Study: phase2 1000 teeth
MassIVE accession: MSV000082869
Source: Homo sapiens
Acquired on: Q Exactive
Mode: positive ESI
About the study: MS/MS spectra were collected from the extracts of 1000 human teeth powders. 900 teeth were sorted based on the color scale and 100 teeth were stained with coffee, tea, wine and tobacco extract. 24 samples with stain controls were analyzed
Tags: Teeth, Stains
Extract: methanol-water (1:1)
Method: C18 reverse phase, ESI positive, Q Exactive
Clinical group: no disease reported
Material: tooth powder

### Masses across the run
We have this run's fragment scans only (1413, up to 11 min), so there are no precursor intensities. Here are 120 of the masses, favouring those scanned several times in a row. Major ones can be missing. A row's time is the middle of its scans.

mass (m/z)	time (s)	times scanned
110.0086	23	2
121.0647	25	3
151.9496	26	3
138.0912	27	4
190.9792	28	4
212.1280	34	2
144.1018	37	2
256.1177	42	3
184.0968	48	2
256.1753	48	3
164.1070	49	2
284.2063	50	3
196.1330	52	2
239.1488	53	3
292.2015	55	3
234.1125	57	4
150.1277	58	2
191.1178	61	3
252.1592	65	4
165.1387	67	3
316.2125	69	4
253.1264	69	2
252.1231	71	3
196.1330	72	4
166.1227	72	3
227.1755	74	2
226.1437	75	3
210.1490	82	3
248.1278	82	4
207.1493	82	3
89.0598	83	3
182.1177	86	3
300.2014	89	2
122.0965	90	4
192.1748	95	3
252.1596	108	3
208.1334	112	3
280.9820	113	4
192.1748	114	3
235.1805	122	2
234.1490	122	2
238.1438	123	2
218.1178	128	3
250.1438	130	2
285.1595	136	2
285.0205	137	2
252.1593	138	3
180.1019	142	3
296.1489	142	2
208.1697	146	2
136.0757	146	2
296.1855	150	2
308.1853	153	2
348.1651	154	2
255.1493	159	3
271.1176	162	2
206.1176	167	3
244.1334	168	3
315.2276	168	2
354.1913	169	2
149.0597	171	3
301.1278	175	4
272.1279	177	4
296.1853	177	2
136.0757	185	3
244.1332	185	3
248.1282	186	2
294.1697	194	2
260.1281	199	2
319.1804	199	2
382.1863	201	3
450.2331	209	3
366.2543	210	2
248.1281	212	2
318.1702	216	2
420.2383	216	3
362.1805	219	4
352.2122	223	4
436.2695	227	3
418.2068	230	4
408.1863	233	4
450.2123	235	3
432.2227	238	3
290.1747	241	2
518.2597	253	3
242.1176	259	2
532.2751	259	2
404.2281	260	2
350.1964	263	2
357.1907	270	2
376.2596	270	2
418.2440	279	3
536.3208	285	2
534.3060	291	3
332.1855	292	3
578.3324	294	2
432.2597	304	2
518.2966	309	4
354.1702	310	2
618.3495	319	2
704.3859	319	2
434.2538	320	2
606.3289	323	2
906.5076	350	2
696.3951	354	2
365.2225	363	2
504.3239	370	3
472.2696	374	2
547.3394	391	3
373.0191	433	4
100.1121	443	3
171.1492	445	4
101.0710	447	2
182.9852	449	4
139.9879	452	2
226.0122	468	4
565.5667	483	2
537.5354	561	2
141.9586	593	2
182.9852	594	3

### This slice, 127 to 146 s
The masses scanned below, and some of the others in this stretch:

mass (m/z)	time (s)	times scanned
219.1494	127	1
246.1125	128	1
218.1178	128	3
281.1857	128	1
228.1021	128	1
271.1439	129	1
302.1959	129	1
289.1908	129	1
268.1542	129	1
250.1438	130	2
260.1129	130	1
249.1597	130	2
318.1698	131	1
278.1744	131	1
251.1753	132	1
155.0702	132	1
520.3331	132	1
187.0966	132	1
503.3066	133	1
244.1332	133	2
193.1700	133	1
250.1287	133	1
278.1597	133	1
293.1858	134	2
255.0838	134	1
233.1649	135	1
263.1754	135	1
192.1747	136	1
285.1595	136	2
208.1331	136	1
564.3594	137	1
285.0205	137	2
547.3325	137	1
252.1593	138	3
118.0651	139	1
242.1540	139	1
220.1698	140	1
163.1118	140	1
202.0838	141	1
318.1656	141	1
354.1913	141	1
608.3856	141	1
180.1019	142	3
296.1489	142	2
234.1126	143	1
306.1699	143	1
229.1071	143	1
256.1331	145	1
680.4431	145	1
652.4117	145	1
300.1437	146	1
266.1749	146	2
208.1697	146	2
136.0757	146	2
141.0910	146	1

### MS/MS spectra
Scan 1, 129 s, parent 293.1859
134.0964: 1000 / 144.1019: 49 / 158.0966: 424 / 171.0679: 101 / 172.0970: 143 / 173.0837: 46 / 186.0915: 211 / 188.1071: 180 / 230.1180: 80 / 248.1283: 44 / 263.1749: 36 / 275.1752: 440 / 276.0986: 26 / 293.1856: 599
Likely formula C16H24N2O3 ([M+H]+, ion C16H25N2O3+). (p = 0.83).
Annotated peaks: 134.0964 = C9H12N+; 144.1019 = C7H14NO2+; 158.0966 = C11H12N+; 172.0970 = C8H14NO3+; 188.1071 = C12H14NO+; 230.1180 = C14H16NO2+; 248.1283 = C14H18NO3+; 275.1752 = C16H23N2O2+; 293.1856 = C16H25N2O3+ (precursor)

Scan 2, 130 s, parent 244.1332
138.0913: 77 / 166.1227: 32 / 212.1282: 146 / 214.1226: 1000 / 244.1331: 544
Likely formula C15H17NO2 ([M+H]+, ion C15H18NO2+). (p = 0.75).
Annotated peaks: 138.0913 = C8H12NO+; 214.1226 = C14H16NO+; 244.1331 = C15H18NO2+ (precursor)

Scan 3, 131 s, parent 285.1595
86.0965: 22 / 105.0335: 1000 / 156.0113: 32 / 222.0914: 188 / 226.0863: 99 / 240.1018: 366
Tentative composition C17H21N2O2+. (p = 0.53).
Annotated peaks: 105.0335 = C7H5O+; 222.0914 = C15H12NO+; 226.0863 = C14H12NO2+; 240.1018 = C15H14NO2+

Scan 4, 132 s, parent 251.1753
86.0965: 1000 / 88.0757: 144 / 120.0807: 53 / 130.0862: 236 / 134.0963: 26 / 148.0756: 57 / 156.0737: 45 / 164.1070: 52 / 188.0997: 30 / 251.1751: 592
C14H22N2O2, seen as [M+H]+. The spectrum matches Lidocaine-N-Oxide, CC[N+]([O-])(CC)CC(=O)Nc1c(C)cccc1C (MSI level 2).
Annotated peaks: 86.0965 = C5H12N+; 88.0757 = C4H10NO+ (piece *[N+]([O-])(CC)CC); 120.0807 = C8H10N+ (piece *Nc1c(C)cccc1C); 130.0862 = C6H12NO2+ (piece *C(=O)C[N+]([O-])(CC)CC); 148.0756 = C9H10NO+ (piece *C(=O)Nc1c(C)cccc1C); 164.1070 = C10H14NO+ (piece *CC(=O)Nc1c(C)cccc1C); 251.1751 = C14H23N2O2+ (precursor)

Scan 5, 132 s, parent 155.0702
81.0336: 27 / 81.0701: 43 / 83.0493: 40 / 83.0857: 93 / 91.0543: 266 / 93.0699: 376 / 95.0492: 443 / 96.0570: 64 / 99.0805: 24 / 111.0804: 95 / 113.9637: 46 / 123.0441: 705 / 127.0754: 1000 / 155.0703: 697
Composition C8H11O3+; not identified further. (p = 1.00).
Annotated peaks: 81.0701 = C6H9+; 83.0493 = C5H7O+; 83.0857 = C6H11+; 91.0543 = C7H7+; 93.0699 = C7H9+; 95.0492 = C6H7O+; 111.0804 = C7H11O+; 123.0441 = C7H7O2+; 127.0754 = C7H11O2+; 155.0703 = C8H11O3+ (precursor)

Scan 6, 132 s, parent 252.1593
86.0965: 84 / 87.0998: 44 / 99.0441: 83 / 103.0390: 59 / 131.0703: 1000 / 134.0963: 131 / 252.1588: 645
Likely formula C14H21NO3 ([M+H]+, ion C14H22NO3+). (p = 0.71).
Annotated peaks: 86.0965 = C5H12N+; 99.0441 = C5H7O2+; 103.0390 = C4H7O3+; 131.0703 = C6H11O3+; 134.0963 = C9H12N+; 252.1588 = C14H22NO3+ (precursor)

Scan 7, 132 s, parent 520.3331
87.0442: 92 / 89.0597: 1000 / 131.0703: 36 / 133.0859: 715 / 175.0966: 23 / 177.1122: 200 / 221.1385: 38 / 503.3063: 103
[M+NH4]+ of undecaethylene glycol (C22H46O12); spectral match. OCCOCCOCCOCCOCCOCCOCCOCCOCCOCCOCCO.
Annotated peaks: 87.0442 = C4H7O2+; 89.0597 = C4H9O2+ (piece *CCOCCO); 131.0703 = C6H11O3+; 133.0859 = C6H13O3+ (piece *CCOCCOCCO); 175.0966 = C8H15O4+; 177.1122 = C8H17O4+ (piece *CCOCCOCCOCCO); 221.1385 = C10H21O5+ (piece *CCOCCOCCOCCOCCO); 503.3063 = C22H47O12+

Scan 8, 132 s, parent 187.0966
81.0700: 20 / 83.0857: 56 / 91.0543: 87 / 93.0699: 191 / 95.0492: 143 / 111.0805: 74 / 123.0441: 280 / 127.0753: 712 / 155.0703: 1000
Composition C9H15O4+; not identified further. (p = 1.00).
Annotated peaks: 83.0857 = C6H11+; 91.0543 = C7H7+; 93.0699 = C7H9+; 95.0492 = C6H7O+; 111.0805 = C7H11O+; 123.0441 = C7H7O2+; 127.0753 = C7H11O2+; 155.0703 = C8H11O3+

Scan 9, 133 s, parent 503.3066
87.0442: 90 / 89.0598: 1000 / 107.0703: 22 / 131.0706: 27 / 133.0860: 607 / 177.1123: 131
Elutes with scan 7, and together they fit one molecule, C22H46O12, as [M+NH4]+ there and [M+H]+ here. [M+H]+, C22H46O12, OCCOCCOCCOCCOCCOCCOCCOCCOCCOCCOCCO, undecaethylene glycol [level 2].
Annotated peaks: 87.0442 = C4H7O2+; 89.0598 = C4H9O2+ (piece *CCOCCO); 107.0703 = C4H11O3+ (piece *OCCOCCO); 131.0706 = C6H11O3+; 133.0860 = C6H13O3+ (piece *CCOCCOCCO); 177.1123 = C8H17O4+ (piece *CCOCCOCCOCCO)

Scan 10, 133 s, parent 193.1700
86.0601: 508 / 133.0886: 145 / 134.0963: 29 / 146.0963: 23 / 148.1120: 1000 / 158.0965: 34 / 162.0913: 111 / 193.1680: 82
Likely formula C12H20N2 ([M+H]+, ion C12H21N2+). (p = 0.90).
Annotated peaks: 148.1120 = C10H14N+; 193.1680 = C12H21N2+ (precursor)

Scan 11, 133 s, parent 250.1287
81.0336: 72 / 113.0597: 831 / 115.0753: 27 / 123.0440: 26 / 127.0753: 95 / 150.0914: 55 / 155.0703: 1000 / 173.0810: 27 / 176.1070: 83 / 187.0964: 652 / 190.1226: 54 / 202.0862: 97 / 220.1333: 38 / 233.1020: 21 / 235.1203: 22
Tentative composition C10H20NO6+. (p = 0.83).
Annotated peaks: 81.0336 = C5H5O+; 113.0597 = C6H9O2+; 127.0753 = C7H11O2+; 150.0914 = C9H12NO+; 155.0703 = C8H11O3+; 187.0964 = C9H15O4+

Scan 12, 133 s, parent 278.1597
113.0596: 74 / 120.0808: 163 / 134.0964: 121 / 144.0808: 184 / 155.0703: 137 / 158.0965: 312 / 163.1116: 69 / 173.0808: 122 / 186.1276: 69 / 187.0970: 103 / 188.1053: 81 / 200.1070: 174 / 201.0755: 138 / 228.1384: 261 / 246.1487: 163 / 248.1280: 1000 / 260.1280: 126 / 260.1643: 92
Composition C12H24NO6+; not identified further. A better scan would help confirm this.

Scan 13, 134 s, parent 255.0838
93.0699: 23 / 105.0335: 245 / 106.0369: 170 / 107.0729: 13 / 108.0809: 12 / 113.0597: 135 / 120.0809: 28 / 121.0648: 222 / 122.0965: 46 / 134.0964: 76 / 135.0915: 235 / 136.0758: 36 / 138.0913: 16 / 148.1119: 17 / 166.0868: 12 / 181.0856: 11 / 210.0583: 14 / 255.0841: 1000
Small ions: 136.0758 C8H10NO+, 135.0915 C8H11N2+, 134.0964 C9H12N+, 120.0809 C8H10N+, 113.0597 C6H9O2+, 93.0699 C7H9+. Ranked ion formulas (unconfirmed): C8H11N6O4+ 0.10. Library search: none.

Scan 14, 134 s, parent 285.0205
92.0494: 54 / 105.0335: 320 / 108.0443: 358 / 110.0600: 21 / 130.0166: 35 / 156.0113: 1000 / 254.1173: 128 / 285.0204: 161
Likely formula C10H9ClN4O2S ([M+H]+, ion C10H10ClN4O2S+). (p = 1.00).
Structure candidates for C10H9ClN4O2S [M+H]+, most likely first: 0.33 Sulfachloropyridazine, Nc1ccc(S(=O)(=O)Nc2ccc(Cl)nn2)cc1; 0.14 Sulfaclozine, Nc1ccc(S(=O)(=O)Nc2cncc(Cl)n2)cc1; 0.53 other
Annotated peaks: 92.0494 = C6H6N+; 105.0335 = C7H5O+; 108.0443 = C6H6NO+; 156.0113 = C6H6NO2S+; 285.0204 = C10H10ClN4O2S+ (precursor)

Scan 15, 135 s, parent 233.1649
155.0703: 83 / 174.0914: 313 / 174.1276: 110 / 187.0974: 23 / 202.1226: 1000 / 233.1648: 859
Likely formula C14H20N2O ([M+H]+, ion C14H21N2O+). (p = 0.83).
Annotated peaks: 174.0914 = C11H12NO+; 174.1276 = C12H16N+; 202.1226 = C13H16NO+; 233.1648 = C14H21N2O+ (precursor)

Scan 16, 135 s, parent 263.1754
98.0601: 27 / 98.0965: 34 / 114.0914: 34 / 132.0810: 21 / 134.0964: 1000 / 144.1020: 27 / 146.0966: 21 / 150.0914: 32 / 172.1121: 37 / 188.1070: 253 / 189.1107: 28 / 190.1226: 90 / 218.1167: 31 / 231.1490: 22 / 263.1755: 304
Composition C15H23N2O2+; not identified further. (p = 0.97).
Annotated peaks: 134.0964 = C9H12N+; 188.1070 = C12H14NO+; 190.1226 = C12H16NO+; 263.1755 = C15H23N2O2+ (precursor)

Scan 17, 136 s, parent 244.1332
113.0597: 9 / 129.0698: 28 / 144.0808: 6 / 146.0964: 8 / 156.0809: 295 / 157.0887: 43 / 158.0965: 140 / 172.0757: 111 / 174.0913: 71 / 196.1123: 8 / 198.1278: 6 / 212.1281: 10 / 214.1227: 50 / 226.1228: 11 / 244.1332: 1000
Composition C15H18NO2+; not identified further. (p = 0.97).
Annotated peaks: 129.0698 = C10H9+; 156.0809 = C11H10N+; 157.0887 = C11H11N+•; 158.0965 = C11H12N+; 172.0757 = C11H10NO+; 174.0913 = C11H12NO+; 214.1227 = C14H16NO+; 244.1332 = C15H18NO2+ (precursor)

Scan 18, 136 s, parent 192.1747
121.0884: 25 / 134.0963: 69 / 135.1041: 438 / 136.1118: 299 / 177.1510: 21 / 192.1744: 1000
Composition C13H22N+; not identified further. (p = 0.98).
Annotated peaks: 134.0963 = C9H12N+; 135.1041 = C9H13N+•; 136.1118 = C9H14N+; 192.1744 = C13H22N+ (precursor)

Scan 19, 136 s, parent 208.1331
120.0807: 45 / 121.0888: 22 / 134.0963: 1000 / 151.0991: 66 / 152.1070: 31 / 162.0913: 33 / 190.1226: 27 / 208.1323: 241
Composition C12H18NO2+; not identified further. (p = 0.98).
Annotated peaks: 120.0807 = C8H10N+; 134.0963 = C9H12N+; 208.1323 = C12H18NO2+ (precursor)

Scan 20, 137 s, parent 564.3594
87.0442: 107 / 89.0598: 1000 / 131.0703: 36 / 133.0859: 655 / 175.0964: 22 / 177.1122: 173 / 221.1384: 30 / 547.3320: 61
Neutral formula C24H50O13 ([M+NH4]+); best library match dodecaethylene glycol, SMILES OCCOCCOCCOCCOCCOCCOCCOCCOCCOCCOCCOCCO.
Annotated peaks: 87.0442 = C4H7O2+; 89.0598 = C4H9O2+ (piece *CCOCCO); 131.0703 = C6H11O3+; 133.0859 = C6H13O3+ (piece *CCOCCOCCO); 175.0964 = C8H15O4+; 177.1122 = C8H17O4+ (piece *CCOCCOCCOCCO); 221.1384 = C10H21O5+ (piece *CCOCCOCCOCCOCCO); 547.3320 = C24H51O13+

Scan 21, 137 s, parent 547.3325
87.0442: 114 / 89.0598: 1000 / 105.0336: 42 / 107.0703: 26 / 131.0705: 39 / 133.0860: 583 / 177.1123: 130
Comes out with scan 20, and the two masses fit one molecule, C24H50O13, as [M+NH4]+ there and [M+H]+ here. Likely dodecaethylene glycol, OCCOCCOCCOCCOCCOCCOCCOCCOCCOCCOCCOCCO (C24H50O13, [M+H]+). (p = 0.84). Class: Organooxygen compounds.
Structure candidates for C24H50O13 [M+H]+, most likely first: 0.84 dodecaethylene glycol, OCCOCCOCCOCCOCCOCCOCCOCCOCCOCCOCCOCCO; 0.16 other
Annotated peaks: 87.0442 = C4H7O2+; 89.0598 = C4H9O2+ (piece *CCOCCO); 105.0336 = C7H5O+; 133.0860 = C6H13O3+ (piece *CCOCCOCCO); 177.1123 = C8H17O4+ (piece *CCOCCOCCOCCO)

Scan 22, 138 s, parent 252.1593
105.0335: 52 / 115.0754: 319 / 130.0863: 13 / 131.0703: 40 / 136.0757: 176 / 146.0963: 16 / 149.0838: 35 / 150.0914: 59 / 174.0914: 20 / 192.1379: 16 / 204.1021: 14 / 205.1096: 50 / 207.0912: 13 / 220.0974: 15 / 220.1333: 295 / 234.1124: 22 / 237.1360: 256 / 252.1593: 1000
Likely formula C14H21NO3 ([M+H]+, ion C14H22NO3+). (p = 0.92).
Annotated peaks: 105.0335 = C7H5O+; 115.0754 = C6H11O2+; 131.0703 = C6H11O3+; 136.0757 = C8H10NO+; 146.0963 = C10H12N+; 149.0838 = C9H11NO+•; 150.0914 = C9H12NO+; 174.0914 = C11H12NO+; 192.1379 = C12H18NO+; 204.1021 = C12H14NO2+; 205.1096 = C12H15NO2+•; 220.1333 = C13H18NO2+; 237.1360 = C13H19NO3+•; 252.1593 = C14H22NO3+ (precursor)

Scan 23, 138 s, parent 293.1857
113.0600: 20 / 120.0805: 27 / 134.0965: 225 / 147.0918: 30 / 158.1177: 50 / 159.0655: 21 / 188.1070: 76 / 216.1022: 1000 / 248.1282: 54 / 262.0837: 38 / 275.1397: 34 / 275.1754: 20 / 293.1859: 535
Tentative composition C16H25N2O3+. (p = 0.72).
Annotated peaks: 134.0965 = C9H12N+; 158.1177 = C8H16NO2+; 188.1070 = C12H14NO+; 216.1022 = C13H14NO2+; 248.1282 = C14H18NO3+; 293.1859 = C16H25N2O3+ (precursor)

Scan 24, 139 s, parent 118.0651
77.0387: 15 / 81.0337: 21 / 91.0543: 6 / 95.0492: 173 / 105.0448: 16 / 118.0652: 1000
Tentative composition C8H8N+.

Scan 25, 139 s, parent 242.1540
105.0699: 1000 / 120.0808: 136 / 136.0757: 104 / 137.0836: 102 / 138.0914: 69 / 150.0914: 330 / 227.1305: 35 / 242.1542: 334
Composition C16H20NO+; not identified further. (p = 1.00). Class: Benzene and substituted derivatives.
Annotated peaks: 105.0699 = C8H9+; 120.0808 = C8H10N+; 136.0757 = C8H10NO+; 137.0836 = C8H11NO+•; 138.0914 = C8H12NO+; 150.0914 = C9H12NO+; 242.1542 = C16H20NO+ (precursor)

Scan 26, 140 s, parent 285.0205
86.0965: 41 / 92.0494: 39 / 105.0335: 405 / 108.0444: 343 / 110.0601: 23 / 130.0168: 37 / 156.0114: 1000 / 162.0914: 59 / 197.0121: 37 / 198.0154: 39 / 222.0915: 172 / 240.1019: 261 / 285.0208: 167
Likely Sulfachloropyridazine, Nc1ccc(S(=O)(=O)Nc2ccc(Cl)nn2)cc1 or a close isomer (C10H9ClN4O2S, [M+H]+). (p = 0.78).
Structure candidates for C10H9ClN4O2S [M+H]+, most likely first: 0.44 Sulfachloropyridazine, Nc1ccc(S(=O)(=O)Nc2ccc(Cl)nn2)cc1; 0.29 Sulfaclozine, Nc1ccc(S(=O)(=O)Nc2cncc(Cl)n2)cc1; 0.03 sulfachlorpyrazine, Nc1ccc(S(=O)(=O)Nc2cnc(Cl)cn2)cc1; 0.24 other
Annotated peaks: 105.0335 = C7H5O+; 108.0444 = C6H6NO+; 156.0114 = C6H6NO2S+; 285.0208 = C10H10ClN4O2S+ (precursor)

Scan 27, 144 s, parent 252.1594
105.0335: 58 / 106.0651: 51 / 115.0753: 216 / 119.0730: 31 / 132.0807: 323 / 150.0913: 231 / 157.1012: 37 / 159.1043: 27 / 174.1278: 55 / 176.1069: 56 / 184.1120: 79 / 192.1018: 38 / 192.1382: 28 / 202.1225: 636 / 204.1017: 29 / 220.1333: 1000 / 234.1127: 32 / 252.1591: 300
Likely formula C14H21NO3 ([M+H]+, ion C14H22NO3+). (p = 0.97).
Annotated peaks: 105.0335 = C7H5O+; 106.0651 = C7H8N+; 115.0753 = C6H11O2+; 132.0807 = C9H10N+; 150.0913 = C9H12NO+; 174.1278 = C12H16N+; 176.1069 = C11H14NO+; 184.1120 = C13H14N+; 202.1225 = C13H16NO+; 220.1333 = C13H18NO2+; 252.1591 = C14H22NO3+ (precursor)

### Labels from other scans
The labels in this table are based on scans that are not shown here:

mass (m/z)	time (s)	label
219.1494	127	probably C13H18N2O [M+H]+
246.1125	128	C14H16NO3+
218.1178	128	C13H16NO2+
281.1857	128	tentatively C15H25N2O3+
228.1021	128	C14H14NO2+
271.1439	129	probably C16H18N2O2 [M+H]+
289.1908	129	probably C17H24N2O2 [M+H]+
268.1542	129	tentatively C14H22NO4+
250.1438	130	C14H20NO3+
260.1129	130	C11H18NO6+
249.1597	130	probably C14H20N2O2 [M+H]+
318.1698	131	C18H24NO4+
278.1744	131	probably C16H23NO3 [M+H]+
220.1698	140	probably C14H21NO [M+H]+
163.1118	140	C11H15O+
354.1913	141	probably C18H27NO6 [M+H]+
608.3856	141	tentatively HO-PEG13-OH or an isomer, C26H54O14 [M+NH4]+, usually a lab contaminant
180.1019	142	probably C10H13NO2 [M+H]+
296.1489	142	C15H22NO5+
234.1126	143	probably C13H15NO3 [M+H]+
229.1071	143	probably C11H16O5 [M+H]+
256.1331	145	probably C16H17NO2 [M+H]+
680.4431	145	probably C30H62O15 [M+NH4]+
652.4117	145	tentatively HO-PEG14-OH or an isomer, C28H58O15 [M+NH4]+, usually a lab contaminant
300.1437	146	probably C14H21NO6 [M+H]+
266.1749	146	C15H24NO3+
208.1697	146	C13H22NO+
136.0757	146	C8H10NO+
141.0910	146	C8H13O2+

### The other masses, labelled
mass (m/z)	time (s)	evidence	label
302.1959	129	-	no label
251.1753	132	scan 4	putatively Lidocaine-N-Oxide, C14H22N2O2 [M+H]+
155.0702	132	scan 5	C8H11O3+
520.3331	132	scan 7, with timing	probably [M+NH4]+ of the molecule that gives 503.3066 (putatively undecaethylene glycol), usually a lab contaminant
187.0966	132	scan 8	C9H15O4+
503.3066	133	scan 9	putatively undecaethylene glycol, C22H46O12 [M+H]+, usually a lab contaminant
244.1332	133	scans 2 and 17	probably C15H17NO2 [M+H]+
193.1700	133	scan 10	probably C12H20N2 [M+H]+
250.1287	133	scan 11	tentatively C10H20NO6+
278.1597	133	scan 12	probably C12H24NO6+
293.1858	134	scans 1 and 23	probably C16H24N2O3 [M+H]+
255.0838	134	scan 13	no label
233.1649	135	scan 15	probably C14H20N2O [M+H]+
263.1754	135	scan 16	C15H23N2O2+
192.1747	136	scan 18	C13H22N+
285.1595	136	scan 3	tentatively C17H21N2O2+
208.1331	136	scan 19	C12H18NO2+
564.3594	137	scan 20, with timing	probably [M+NH4]+ of the molecule that gives 547.3325 (likely dodecaethylene glycol), usually a lab contaminant
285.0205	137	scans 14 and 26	likely Sulfachloropyridazine or an isomer, C10H9ClN4O2S [M+H]+, often an added standard
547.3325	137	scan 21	likely dodecaethylene glycol, C24H50O13 [M+H]+, usually a lab contaminant
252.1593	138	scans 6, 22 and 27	probably C14H21NO3 [M+H]+
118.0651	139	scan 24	tentatively C8H8N+
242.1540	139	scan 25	C16H20NO+
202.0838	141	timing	probably [M+Na]+ of the molecule that gives 180.1019 (C10H13NO2)
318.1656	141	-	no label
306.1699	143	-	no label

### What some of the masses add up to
- At 133 s, 2 masses probably come from one molecule, putatively undecaethylene glycol (C22H46O12), usually a lab contaminant: 503.3066 [M+H]+ and 520.3331 [M+NH4]+.
- At 137 s, 2 masses probably come from one molecule, likely dodecaethylene glycol (C24H50O13), usually a lab contaminant: 547.3325 [M+H]+ and 564.3594 [M+NH4]+.
- At 142 s, 2 masses probably come from one molecule, C10H13NO2: 180.1019 [M+H]+ and 202.0838 [M+Na]+.